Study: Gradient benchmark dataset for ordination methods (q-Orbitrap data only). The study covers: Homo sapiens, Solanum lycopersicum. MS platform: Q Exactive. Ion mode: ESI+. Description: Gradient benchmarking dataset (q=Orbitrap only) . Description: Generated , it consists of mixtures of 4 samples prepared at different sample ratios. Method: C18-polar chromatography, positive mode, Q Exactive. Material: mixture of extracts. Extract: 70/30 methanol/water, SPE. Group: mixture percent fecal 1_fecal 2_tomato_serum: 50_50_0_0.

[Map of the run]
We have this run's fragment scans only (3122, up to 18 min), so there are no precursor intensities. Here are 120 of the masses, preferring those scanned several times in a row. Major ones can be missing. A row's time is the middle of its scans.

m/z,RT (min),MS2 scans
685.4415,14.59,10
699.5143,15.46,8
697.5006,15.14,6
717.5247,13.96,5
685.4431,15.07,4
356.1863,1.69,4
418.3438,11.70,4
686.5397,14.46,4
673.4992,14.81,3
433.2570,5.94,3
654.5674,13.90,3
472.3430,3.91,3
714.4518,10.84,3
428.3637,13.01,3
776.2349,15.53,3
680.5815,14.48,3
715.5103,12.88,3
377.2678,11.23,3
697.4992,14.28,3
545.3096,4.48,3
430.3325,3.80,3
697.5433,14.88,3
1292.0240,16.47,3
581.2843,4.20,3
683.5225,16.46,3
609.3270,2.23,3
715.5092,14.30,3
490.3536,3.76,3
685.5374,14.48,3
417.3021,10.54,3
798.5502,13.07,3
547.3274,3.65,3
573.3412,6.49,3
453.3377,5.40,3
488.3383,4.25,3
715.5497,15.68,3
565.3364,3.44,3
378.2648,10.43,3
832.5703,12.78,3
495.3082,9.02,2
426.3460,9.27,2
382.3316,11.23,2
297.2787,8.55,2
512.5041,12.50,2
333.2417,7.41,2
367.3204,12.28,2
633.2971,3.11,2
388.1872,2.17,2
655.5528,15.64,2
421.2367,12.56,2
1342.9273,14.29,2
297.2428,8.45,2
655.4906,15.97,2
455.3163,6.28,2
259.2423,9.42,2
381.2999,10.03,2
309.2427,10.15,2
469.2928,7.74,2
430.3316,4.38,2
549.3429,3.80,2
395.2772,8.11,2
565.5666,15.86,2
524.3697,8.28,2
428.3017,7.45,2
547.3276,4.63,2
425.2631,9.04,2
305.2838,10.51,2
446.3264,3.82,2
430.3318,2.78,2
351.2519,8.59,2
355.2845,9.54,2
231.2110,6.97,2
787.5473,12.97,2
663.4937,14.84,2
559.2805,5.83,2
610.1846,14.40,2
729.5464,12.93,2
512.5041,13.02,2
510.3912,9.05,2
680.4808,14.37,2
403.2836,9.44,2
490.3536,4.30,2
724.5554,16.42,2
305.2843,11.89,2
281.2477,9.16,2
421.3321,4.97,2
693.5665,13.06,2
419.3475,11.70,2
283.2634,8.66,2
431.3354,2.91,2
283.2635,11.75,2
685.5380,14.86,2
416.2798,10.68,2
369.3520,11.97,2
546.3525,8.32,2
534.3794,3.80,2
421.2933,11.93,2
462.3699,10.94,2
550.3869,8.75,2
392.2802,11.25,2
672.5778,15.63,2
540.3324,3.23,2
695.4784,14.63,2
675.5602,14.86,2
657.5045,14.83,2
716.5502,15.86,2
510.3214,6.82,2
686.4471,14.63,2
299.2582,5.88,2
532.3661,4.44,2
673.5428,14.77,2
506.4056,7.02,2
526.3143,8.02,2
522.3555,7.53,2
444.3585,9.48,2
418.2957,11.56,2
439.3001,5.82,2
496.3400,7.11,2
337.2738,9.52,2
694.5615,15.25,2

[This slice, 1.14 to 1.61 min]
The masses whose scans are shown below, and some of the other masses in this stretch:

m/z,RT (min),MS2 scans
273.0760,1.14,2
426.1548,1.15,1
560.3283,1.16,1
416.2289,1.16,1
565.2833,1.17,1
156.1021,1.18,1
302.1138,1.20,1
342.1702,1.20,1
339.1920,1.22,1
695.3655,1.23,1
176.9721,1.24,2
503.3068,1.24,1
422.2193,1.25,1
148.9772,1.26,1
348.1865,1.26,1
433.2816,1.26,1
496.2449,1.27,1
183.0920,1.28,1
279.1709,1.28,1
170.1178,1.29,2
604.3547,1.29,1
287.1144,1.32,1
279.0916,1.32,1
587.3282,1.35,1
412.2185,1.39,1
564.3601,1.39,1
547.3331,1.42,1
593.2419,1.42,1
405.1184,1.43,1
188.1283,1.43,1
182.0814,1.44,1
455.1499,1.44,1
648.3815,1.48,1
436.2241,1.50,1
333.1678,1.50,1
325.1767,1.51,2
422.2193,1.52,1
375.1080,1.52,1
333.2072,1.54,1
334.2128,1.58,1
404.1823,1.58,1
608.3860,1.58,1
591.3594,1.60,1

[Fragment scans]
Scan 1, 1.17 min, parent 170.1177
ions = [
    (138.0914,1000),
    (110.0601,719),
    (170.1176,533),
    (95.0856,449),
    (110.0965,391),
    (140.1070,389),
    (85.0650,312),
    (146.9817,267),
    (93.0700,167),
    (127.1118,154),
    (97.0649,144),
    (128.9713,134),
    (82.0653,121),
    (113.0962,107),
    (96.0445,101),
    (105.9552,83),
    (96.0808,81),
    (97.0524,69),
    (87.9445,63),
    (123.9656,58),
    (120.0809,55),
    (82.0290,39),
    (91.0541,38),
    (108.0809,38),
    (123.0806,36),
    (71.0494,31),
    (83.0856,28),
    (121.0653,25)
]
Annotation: The ion is C9H16NO2+. Confidence 0.99.
Peaks:
  82.0653: C5H8N+
  85.0650: C5H9O+
  93.0700: C7H9+
  95.0856: C7H11+
  96.0445: C5H6NO+
  96.0808: C6H10N+
  97.0649: C6H9O+
  110.0601: C6H8NO+
  110.0965: C7H12N+
  113.0962: C7H13O+
  120.0809: C8H10N+
  127.1118: C8H15O+
  138.0914: C8H12NO+
  140.1070: C8H14NO+
  170.1176: C9H16NO2+ (precursor)

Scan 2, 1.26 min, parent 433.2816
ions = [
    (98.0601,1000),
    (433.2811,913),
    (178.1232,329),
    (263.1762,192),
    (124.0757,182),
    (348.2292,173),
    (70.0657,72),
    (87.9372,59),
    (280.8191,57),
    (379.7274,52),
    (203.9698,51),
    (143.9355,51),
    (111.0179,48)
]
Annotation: [M+H]+ of C23H36N4O4; a weak lead is O=C1CCCN1CCC(CC(CCN1CCCC1=O)N1CCCC1=O)N1CCCC1=O or something close to it. Confidence 0.52.
Chance of each structure for C23H36N4O4 [M+H]+:
  O=C1CCCN1CCC(CC(CCN1CCCC1=O)N1CCCC1=O)N1CCCC1=O 0.40
  something else 0.60
Peaks:
  70.0657: C4H8N+
  98.0601: C5H8NO+
  124.0757: C7H10NO+
  178.1232: C11H16NO+
  263.1762: C15H23N2O2+
  348.2292: C19H30N3O3+
  433.2811: C23H37N4O4+ (precursor)

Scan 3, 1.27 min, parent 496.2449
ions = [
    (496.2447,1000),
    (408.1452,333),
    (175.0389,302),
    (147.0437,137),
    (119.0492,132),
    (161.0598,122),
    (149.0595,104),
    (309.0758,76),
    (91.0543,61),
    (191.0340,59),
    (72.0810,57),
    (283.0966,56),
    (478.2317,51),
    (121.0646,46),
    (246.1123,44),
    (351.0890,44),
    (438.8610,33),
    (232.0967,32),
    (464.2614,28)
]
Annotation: Likely formula C27H33N3O6 ([M+H]+, ion C27H34N3O6+). Confidence 0.92.
Chance of each structure for C27H33N3O6 [M+H]+:
  COc1ccc2cc1Oc1cc(cc(OC)c1O)C=CC(=O)NCCCCNCCCNC(=O)C=C2 0.07
  COc1cc2ccc1Oc1cc(cc(OC)c1O)C=CC(=O)NCCCCNCCCNC(=O)C=C2 (in silico) 0.05
  COc1c2ccc(c1OC)Oc1cc(ccc1O)C=CC(=O)NCCCNCCCCNC(=O)C=C2 0.04
  something else 0.84
Peaks:
  72.0810: C4H10N+
  91.0543: C7H7+
  119.0492: C8H7O+
  121.0646: C8H9O+
  147.0437: C9H7O2+
  149.0595: C9H9O2+
  161.0598: C10H9O2+
  175.0389: C10H7O3+
  191.0340: C10H7O4+
  232.0967: C13H14NO3+
  246.1123: C14H16NO3+
  283.0966: C17H15O4+
  309.0758: C18H13O5+
  408.1452: C23H22NO6+
  496.2447: C27H34N3O6+ (precursor)

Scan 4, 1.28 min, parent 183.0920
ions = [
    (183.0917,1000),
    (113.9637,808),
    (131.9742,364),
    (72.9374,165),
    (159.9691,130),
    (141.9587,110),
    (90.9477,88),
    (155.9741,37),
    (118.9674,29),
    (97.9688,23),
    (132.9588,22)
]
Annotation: Reads as inorganic or metal-containing ion. Confidence 0.80.

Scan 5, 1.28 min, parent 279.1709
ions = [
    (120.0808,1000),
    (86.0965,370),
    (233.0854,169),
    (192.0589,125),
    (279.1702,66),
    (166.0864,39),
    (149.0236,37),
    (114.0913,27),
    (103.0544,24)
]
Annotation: [M+H]+ of C15H22N2O3; a weak lead is H-Phe-Leu-OH, CC(C)CC(NC(=O)C(N)Cc1ccccc1)C(=O)O or something close to it. Confidence 0.53. Likely class: Carboxylic acids and derivatives.
Peaks:
  86.0965: C5H12N+
  120.0808: C8H10N+
  279.1702: C15H23N2O3+ (precursor)

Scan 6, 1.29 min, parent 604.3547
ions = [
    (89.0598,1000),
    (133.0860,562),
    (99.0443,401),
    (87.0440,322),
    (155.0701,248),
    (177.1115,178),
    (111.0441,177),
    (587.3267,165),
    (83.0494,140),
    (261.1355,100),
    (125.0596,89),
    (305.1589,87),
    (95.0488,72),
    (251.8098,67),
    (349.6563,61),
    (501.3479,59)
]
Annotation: Likely formula C26H50O14 ([M+NH4]+, ion C26H54NO14+). Confidence 0.95.
Peaks:
  83.0494: C5H7O+
  87.0440: C4H7O2+
  89.0598: C4H9O2+
  95.0488: C6H7O+
  99.0443: C5H7O2+
  111.0441: C6H7O2+
  125.0596: C7H9O2+
  133.0860: C6H13O3+
  155.0701: C8H11O3+
  177.1115: C8H17O4+
  261.1355: C15H19NO3+•
  305.1589: C14H25O7+
  587.3267: C26H51O14+

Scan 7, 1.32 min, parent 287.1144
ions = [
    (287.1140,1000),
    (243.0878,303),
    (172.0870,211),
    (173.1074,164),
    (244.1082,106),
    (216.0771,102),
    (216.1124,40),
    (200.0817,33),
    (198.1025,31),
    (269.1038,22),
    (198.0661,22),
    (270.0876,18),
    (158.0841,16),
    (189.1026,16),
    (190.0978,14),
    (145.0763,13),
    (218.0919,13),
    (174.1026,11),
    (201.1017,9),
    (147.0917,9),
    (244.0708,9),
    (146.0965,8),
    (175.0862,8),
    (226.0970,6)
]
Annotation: [M+H]+ of C14H14N4O3; a weak lead is 10-(2-hydroxyethyl)-7,8-dimethylbenzo[g]pteridine-2,4-dione, Cc1cc2nc3c(=O)[nH]c(=O)nc-3n(CCO)c2cc1C or something close to it. Confidence 0.53. Likely class: Pteridines and derivatives.
Chance of each structure for C14H14N4O3 [M+H]+:
  10-(2-hydroxyethyl)-7,8-dimethylbenzo[g]pteridine-2,4-dione, Cc1cc2nc3c(=O)[nH]c(=O)nc-3n(CCO)c2cc1C 0.45
  something else 0.55
Peaks:
  145.0763: C9H9N2+
  172.0870: C10H10N3+
  173.1074: C11H13N2+
  189.1026: C11H13N2O+
  190.0978: C10H12N3O+
  198.0661: C11H8N3O+
  198.1025: C12H12N3+
  200.0817: C11H10N3O+
  216.0771: C11H10N3O2+
  216.1124: C12H14N3O+
  218.0919: C11H12N3O2+
  243.0878: C12H11N4O2+
  244.1082: C13H14N3O2+
  269.1038: C14H13N4O2+
  270.0876: C14H12N3O3+
  287.1140: C14H15N4O3+ (precursor)

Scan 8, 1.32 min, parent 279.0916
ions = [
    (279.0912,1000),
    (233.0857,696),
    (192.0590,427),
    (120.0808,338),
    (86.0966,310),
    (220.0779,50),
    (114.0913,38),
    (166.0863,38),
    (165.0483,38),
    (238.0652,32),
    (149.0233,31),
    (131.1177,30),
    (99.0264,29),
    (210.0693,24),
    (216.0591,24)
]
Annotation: Likely formula C12H14N4O2S ([M+H]+, ion C12H15N4O2S+). Confidence 0.90.
Peaks:
  99.0264: C5H7S+
  114.0913: C6H12NO+
  120.0808: C8H10N+
  165.0483: C8H9N2S+
  166.0863: C9H12NO2+
  192.0590: C9H10N3S+
  233.0857: C11H13N4S+
  238.0652: C10H12N3O2S+
  279.0912: C12H15N4O2S+ (precursor)

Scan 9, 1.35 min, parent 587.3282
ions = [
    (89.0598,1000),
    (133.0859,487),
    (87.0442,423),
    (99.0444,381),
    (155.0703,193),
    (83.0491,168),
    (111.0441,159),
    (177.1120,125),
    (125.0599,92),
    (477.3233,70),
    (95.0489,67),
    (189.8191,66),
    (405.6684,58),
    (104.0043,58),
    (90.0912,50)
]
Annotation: Appears at about the same time as scan 6, and together they fit one molecule, C26H50O14, as [M+NH4]+ there and [M+H]+ here. That would make the ion C26H51O14+.
Chance of each structure for C26H50O14 [M+H]+:
  OCCOCCOCCOCCOCCOC1COC2C(OCCOCCOCCOCCOCCO)COC12 (in silico) 0.09
  O=C(CCCCC(=O)OCCOCCOCCOCCOCCO)OCCOCCOCCOCCOCCO (in silico) 0.04
  something else 0.87
Peaks:
  83.0491: C5H7O+
  87.0442: C4H7O2+
  89.0598: C4H9O2+
  95.0489: C6H7O+
  99.0444: C5H7O2+
  111.0441: C6H7O2+
  125.0599: C7H9O2+
  133.0859: C6H13O3+
  155.0703: C8H11O3+
  177.1120: C8H17O4+

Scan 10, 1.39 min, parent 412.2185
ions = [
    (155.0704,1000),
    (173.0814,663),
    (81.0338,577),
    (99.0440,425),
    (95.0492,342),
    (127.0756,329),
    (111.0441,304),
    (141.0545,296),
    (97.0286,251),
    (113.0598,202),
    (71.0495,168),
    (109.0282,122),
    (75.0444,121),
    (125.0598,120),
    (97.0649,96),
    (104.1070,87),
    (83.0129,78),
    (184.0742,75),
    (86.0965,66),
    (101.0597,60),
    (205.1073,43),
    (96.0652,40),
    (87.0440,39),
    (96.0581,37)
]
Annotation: Likely formula C17H30O10 ([M+NH4]+, ion C17H34NO10+). Confidence 0.86.
Peaks:
  71.0495: C4H7O+
  75.0444: C3H7O2+
  81.0338: C5H5O+
  83.0129: C4H3O2+
  95.0492: C6H7O+
  97.0286: C5H5O2+
  97.0649: C6H9O+
  99.0440: C5H7O2+
  101.0597: C5H9O2+
  109.0282: C6H5O2+
  111.0441: C6H7O2+
  113.0598: C6H9O2+
  125.0598: C7H9O2+
  127.0756: C7H11O2+
  141.0545: C7H9O3+
  155.0704: C8H11O3+
  173.0814: C8H13O4+
  205.1073: C9H17O5+

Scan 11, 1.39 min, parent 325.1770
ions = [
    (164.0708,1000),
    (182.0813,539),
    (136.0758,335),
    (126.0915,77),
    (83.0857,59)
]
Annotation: Tentative formulas, best first: C16H25N2O5+, score 0.16. Low-mass fragments fit 136.0758 C8H10NO+, 126.0915 C7H12NO+, 83.0857 C6H11+. Possible markers: 136.0758 (tyrosine immonium).

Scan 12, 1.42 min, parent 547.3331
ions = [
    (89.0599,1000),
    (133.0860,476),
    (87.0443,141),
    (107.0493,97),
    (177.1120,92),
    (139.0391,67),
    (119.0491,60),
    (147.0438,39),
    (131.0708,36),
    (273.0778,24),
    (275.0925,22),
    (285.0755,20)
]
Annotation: [M+H]+ of C24H50O13; probably dodecaethylene glycol, OCCOCCOCCOCCOCCOCCOCCOCCOCCOCCOCCOCCO or a near isomer. Confidence 0.80. Likely class: Organooxygen compounds.
Chance of each structure for C24H50O13 [M+H]+:
  dodecaethylene glycol, OCCOCCOCCOCCOCCOCCOCCOCCOCCOCCOCCOCCO 0.41
  something else 0.59
Peaks:
  87.0443: C4H7O2+
  89.0599: C4H9O2+
  107.0493: C7H7O+
  119.0491: C8H7O+
  133.0860: C6H13O3+
  139.0391: C7H7O3+
  177.1120: C8H17O4+

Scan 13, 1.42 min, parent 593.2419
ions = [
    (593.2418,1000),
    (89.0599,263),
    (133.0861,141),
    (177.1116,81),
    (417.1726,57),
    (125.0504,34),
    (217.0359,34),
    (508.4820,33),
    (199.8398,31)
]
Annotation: Low-mass fragments fit 133.0861 C6H13O3+, 89.0599 C4H9O2+. Possible markers: 133.0861 (polyethylene glycol unit), 89.0599 (polyethylene glycol unit).

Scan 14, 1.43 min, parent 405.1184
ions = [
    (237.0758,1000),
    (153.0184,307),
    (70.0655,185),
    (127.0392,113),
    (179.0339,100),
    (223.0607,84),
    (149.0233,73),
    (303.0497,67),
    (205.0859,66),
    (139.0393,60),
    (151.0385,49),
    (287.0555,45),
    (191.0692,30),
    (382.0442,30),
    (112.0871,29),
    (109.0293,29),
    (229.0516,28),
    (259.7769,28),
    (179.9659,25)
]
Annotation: Low-mass fragments fit 139.0393 C7H7O3+, 127.0392 C6H7O3+, 70.0655 C4H8N+. Possible markers: 70.0655 (proline immonium).

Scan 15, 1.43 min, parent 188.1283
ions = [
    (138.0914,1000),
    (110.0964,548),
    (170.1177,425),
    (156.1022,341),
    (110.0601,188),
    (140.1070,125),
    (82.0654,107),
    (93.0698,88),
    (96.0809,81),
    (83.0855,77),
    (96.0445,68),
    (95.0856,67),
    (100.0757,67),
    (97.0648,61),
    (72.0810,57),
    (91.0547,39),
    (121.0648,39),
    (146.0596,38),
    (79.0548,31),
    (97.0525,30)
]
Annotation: Likely formula C9H17NO3 ([M+H]+, ion C9H18NO3+). Confidence 0.98.
Peaks:
  72.0810: C4H10N+
  82.0654: C5H8N+
  83.0855: C6H11+
  93.0698: C7H9+
  95.0856: C7H11+
  96.0445: C5H6NO+
  96.0809: C6H10N+
  97.0648: C6H9O+
  100.0757: C5H10NO+
  110.0601: C6H8NO+
  110.0964: C7H12N+
  138.0914: C8H12NO+
  140.1070: C8H14NO+
  156.1022: C8H14NO2+
  170.1177: C9H16NO2+

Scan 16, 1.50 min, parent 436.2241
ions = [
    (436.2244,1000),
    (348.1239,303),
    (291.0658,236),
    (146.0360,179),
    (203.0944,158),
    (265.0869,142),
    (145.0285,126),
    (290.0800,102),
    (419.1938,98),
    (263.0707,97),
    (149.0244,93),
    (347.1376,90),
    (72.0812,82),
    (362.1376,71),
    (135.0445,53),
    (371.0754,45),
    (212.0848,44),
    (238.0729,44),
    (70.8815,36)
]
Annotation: Likely formula C25H29N3O4 ([M+H]+, ion C25H30N3O4+). Confidence 0.88.
Chance of each structure for C25H29N3O4 [M+H]+:
  Cadabicine, O=C1C=Cc2ccc(O)c(c2)Oc2ccc(cc2)C=CC(=O)NCCCNCCCCN1 0.16
  O=C1C=Cc2ccc(cc2)Oc2cc(ccc2O)C=CC(=O)NCCCNCCCCN1 (in silico) 0.08
  something else 0.76
Peaks:
  72.0812: C4H10N+
  135.0445: C8H7O2+
  145.0285: C9H5O2+
  146.0360: C9H6O2+•
  203.0944: C12H13NO2+•
  238.0729: C14H10N2O2+•
  263.0707: C17H11O3+
  265.0869: C17H13O3+
  291.0658: C18H11O4+
  348.1239: C21H18NO4+
  362.1376: C22H20NO4+
  436.2244: C25H30N3O4+ (precursor)

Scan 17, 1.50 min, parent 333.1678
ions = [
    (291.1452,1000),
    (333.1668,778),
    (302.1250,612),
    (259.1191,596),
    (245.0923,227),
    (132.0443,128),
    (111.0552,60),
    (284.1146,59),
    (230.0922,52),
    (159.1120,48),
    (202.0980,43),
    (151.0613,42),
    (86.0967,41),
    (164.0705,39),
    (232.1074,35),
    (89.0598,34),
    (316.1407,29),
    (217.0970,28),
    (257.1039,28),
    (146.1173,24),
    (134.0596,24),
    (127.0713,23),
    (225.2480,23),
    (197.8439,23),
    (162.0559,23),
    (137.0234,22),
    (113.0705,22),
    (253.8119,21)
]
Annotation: Tentative composition C15H21N6O3+. Confidence 0.71.
Peaks:
  86.0967: C5H12N+
  111.0552: C5H7N2O+
  132.0443: C8H6NO+
  151.0613: C6H7N4O+
  159.1120: C7H15N2O2+
  202.0980: C11H12N3O+
  230.0922: C12H12N3O2+
  245.0923: C13H13N2O3+
  259.1191: C13H15N4O2+
  284.1146: C14H14N5O2+
  291.1452: C14H19N4O3+
  302.1250: C14H16N5O3+
  333.1668: C15H21N6O3+ (precursor)

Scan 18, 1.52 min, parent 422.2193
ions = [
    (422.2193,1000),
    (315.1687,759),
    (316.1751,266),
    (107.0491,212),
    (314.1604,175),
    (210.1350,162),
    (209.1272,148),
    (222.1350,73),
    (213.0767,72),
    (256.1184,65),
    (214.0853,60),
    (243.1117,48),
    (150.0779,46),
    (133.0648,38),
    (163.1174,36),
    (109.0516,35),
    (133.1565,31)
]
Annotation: Low-mass fragments fit 150.0779 C6H8N5+, 107.0491 C7H7O+.

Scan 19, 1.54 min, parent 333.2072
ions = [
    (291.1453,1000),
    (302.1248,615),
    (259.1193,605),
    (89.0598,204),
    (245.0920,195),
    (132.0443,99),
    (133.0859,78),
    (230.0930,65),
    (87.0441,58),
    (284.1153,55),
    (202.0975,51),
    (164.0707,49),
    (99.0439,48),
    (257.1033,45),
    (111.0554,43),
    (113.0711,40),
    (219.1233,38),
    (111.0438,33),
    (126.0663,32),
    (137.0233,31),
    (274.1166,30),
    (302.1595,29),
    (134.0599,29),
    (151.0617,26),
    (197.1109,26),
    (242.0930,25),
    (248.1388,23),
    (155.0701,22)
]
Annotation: Low-mass fragments fit 133.0859 C6H13O3+, 89.0598 C4H9O2+, 87.0441 C4H7O2+. Possible markers: 89.0598 (polyethylene glycol unit).

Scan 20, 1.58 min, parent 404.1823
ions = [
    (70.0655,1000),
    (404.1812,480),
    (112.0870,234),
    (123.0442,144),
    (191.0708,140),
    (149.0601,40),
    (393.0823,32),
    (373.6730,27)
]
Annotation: Tentative formulas, best first: C20H26N3O6+, score 0.84. The first would be C20H25N3O6 as [M+H]+. Assuming C20H26N3O6+: assigned product ions: 191.0708 C11H11O3+, 123.0442 C7H7O2+, 112.0870 C5H10N3+, 70.0655 C4H8N+.

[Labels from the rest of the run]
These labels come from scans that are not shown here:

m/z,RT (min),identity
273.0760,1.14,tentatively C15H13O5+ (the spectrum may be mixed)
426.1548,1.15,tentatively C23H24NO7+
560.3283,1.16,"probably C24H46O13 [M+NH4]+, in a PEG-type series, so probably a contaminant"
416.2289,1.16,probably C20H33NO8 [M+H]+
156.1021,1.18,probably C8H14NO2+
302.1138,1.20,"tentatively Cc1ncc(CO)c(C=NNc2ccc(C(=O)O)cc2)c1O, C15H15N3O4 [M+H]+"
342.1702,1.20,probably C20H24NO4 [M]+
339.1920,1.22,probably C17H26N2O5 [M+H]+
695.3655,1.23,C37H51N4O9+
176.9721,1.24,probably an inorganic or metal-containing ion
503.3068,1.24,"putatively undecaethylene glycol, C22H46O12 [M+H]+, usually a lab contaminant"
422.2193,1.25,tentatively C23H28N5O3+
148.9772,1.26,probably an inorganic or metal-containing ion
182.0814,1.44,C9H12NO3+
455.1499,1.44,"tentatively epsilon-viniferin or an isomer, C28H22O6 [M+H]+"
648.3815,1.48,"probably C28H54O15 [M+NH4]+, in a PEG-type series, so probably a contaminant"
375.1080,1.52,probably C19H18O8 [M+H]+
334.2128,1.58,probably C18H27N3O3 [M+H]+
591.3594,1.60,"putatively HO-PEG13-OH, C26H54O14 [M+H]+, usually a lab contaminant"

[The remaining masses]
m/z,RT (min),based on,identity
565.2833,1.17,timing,"probably [M+Na]+ of the molecule that gives 560.3283 (C24H46O13), in a PEG-type series, so probably a contaminant"
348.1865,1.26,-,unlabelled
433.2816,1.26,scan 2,"tentatively O=C1CCCN1CCC(CC(CCN1CCCC1=O)N1CCCC1=O)N1CCCC1=O or an isomer, C23H36N4O4 [M+H]+, usually a lab contaminant"
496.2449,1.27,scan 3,probably C27H33N3O6 [M+H]+
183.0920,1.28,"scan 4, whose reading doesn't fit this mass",unlabelled
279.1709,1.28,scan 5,"tentatively H-Phe-Leu-OH or an isomer, C15H22N2O3 [M+H]+"
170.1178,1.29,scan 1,C9H16NO2+
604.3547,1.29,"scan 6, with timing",probably [M+NH4]+ of the molecule that gives 587.3282 (C26H50O14)
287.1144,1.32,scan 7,"tentatively 10-(2-hydroxyethyl)-7,8-dimethylbenzo[g]pteridine-2,4-dione or an isomer, C14H14N4O3 [M+H]+"
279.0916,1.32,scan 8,probably C12H14N4O2S [M+H]+
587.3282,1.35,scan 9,probably C26H50O14 [M+H]+
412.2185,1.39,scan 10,probably C17H30O10 [M+NH4]+
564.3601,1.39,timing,"probably [M+NH4]+ of the molecule that gives 547.3331 (likely dodecaethylene glycol or an isomer), usually a lab contaminant"
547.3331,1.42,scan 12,"likely dodecaethylene glycol or an isomer, C24H50O13 [M+H]+, usually a lab contaminant"
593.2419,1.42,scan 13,unlabelled
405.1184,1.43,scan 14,unlabelled
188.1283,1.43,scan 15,probably C9H17NO3 [M+H]+
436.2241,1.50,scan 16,probably C25H29N3O4 [M+H]+
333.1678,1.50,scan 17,tentatively C15H21N6O3+
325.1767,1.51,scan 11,unlabelled
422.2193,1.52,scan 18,unlabelled
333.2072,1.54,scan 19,unlabelled
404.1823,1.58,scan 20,unlabelled
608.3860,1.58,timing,"probably [M+NH4]+ of the molecule that gives 591.3594 (putatively HO-PEG13-OH), usually a lab contaminant"

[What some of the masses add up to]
- At 1.16 min, 2 masses probably come from one molecule, C24H46O13, in a PEG-type series, so probably a contaminant: 560.3283 [M+NH4]+ and 565.2833 [M+Na]+.
- At 1.35 min, 2 masses probably come from one molecule, C26H50O14: 587.3282 [M+H]+ and 604.3547 [M+NH4]+.
- At 1.42 min, 2 masses probably come from one molecule, likely dodecaethylene glycol or an isomer (C24H50O13), usually a lab contaminant: 547.3331 [M+H]+ and 564.3601 [M+NH4]+.
- At 1.60 min, 2 masses probably come from one molecule, putatively HO-PEG13-OH (C26H54O14), usually a lab contaminant: 591.3594 [M+H]+ and 608.3860 [M+NH4]+.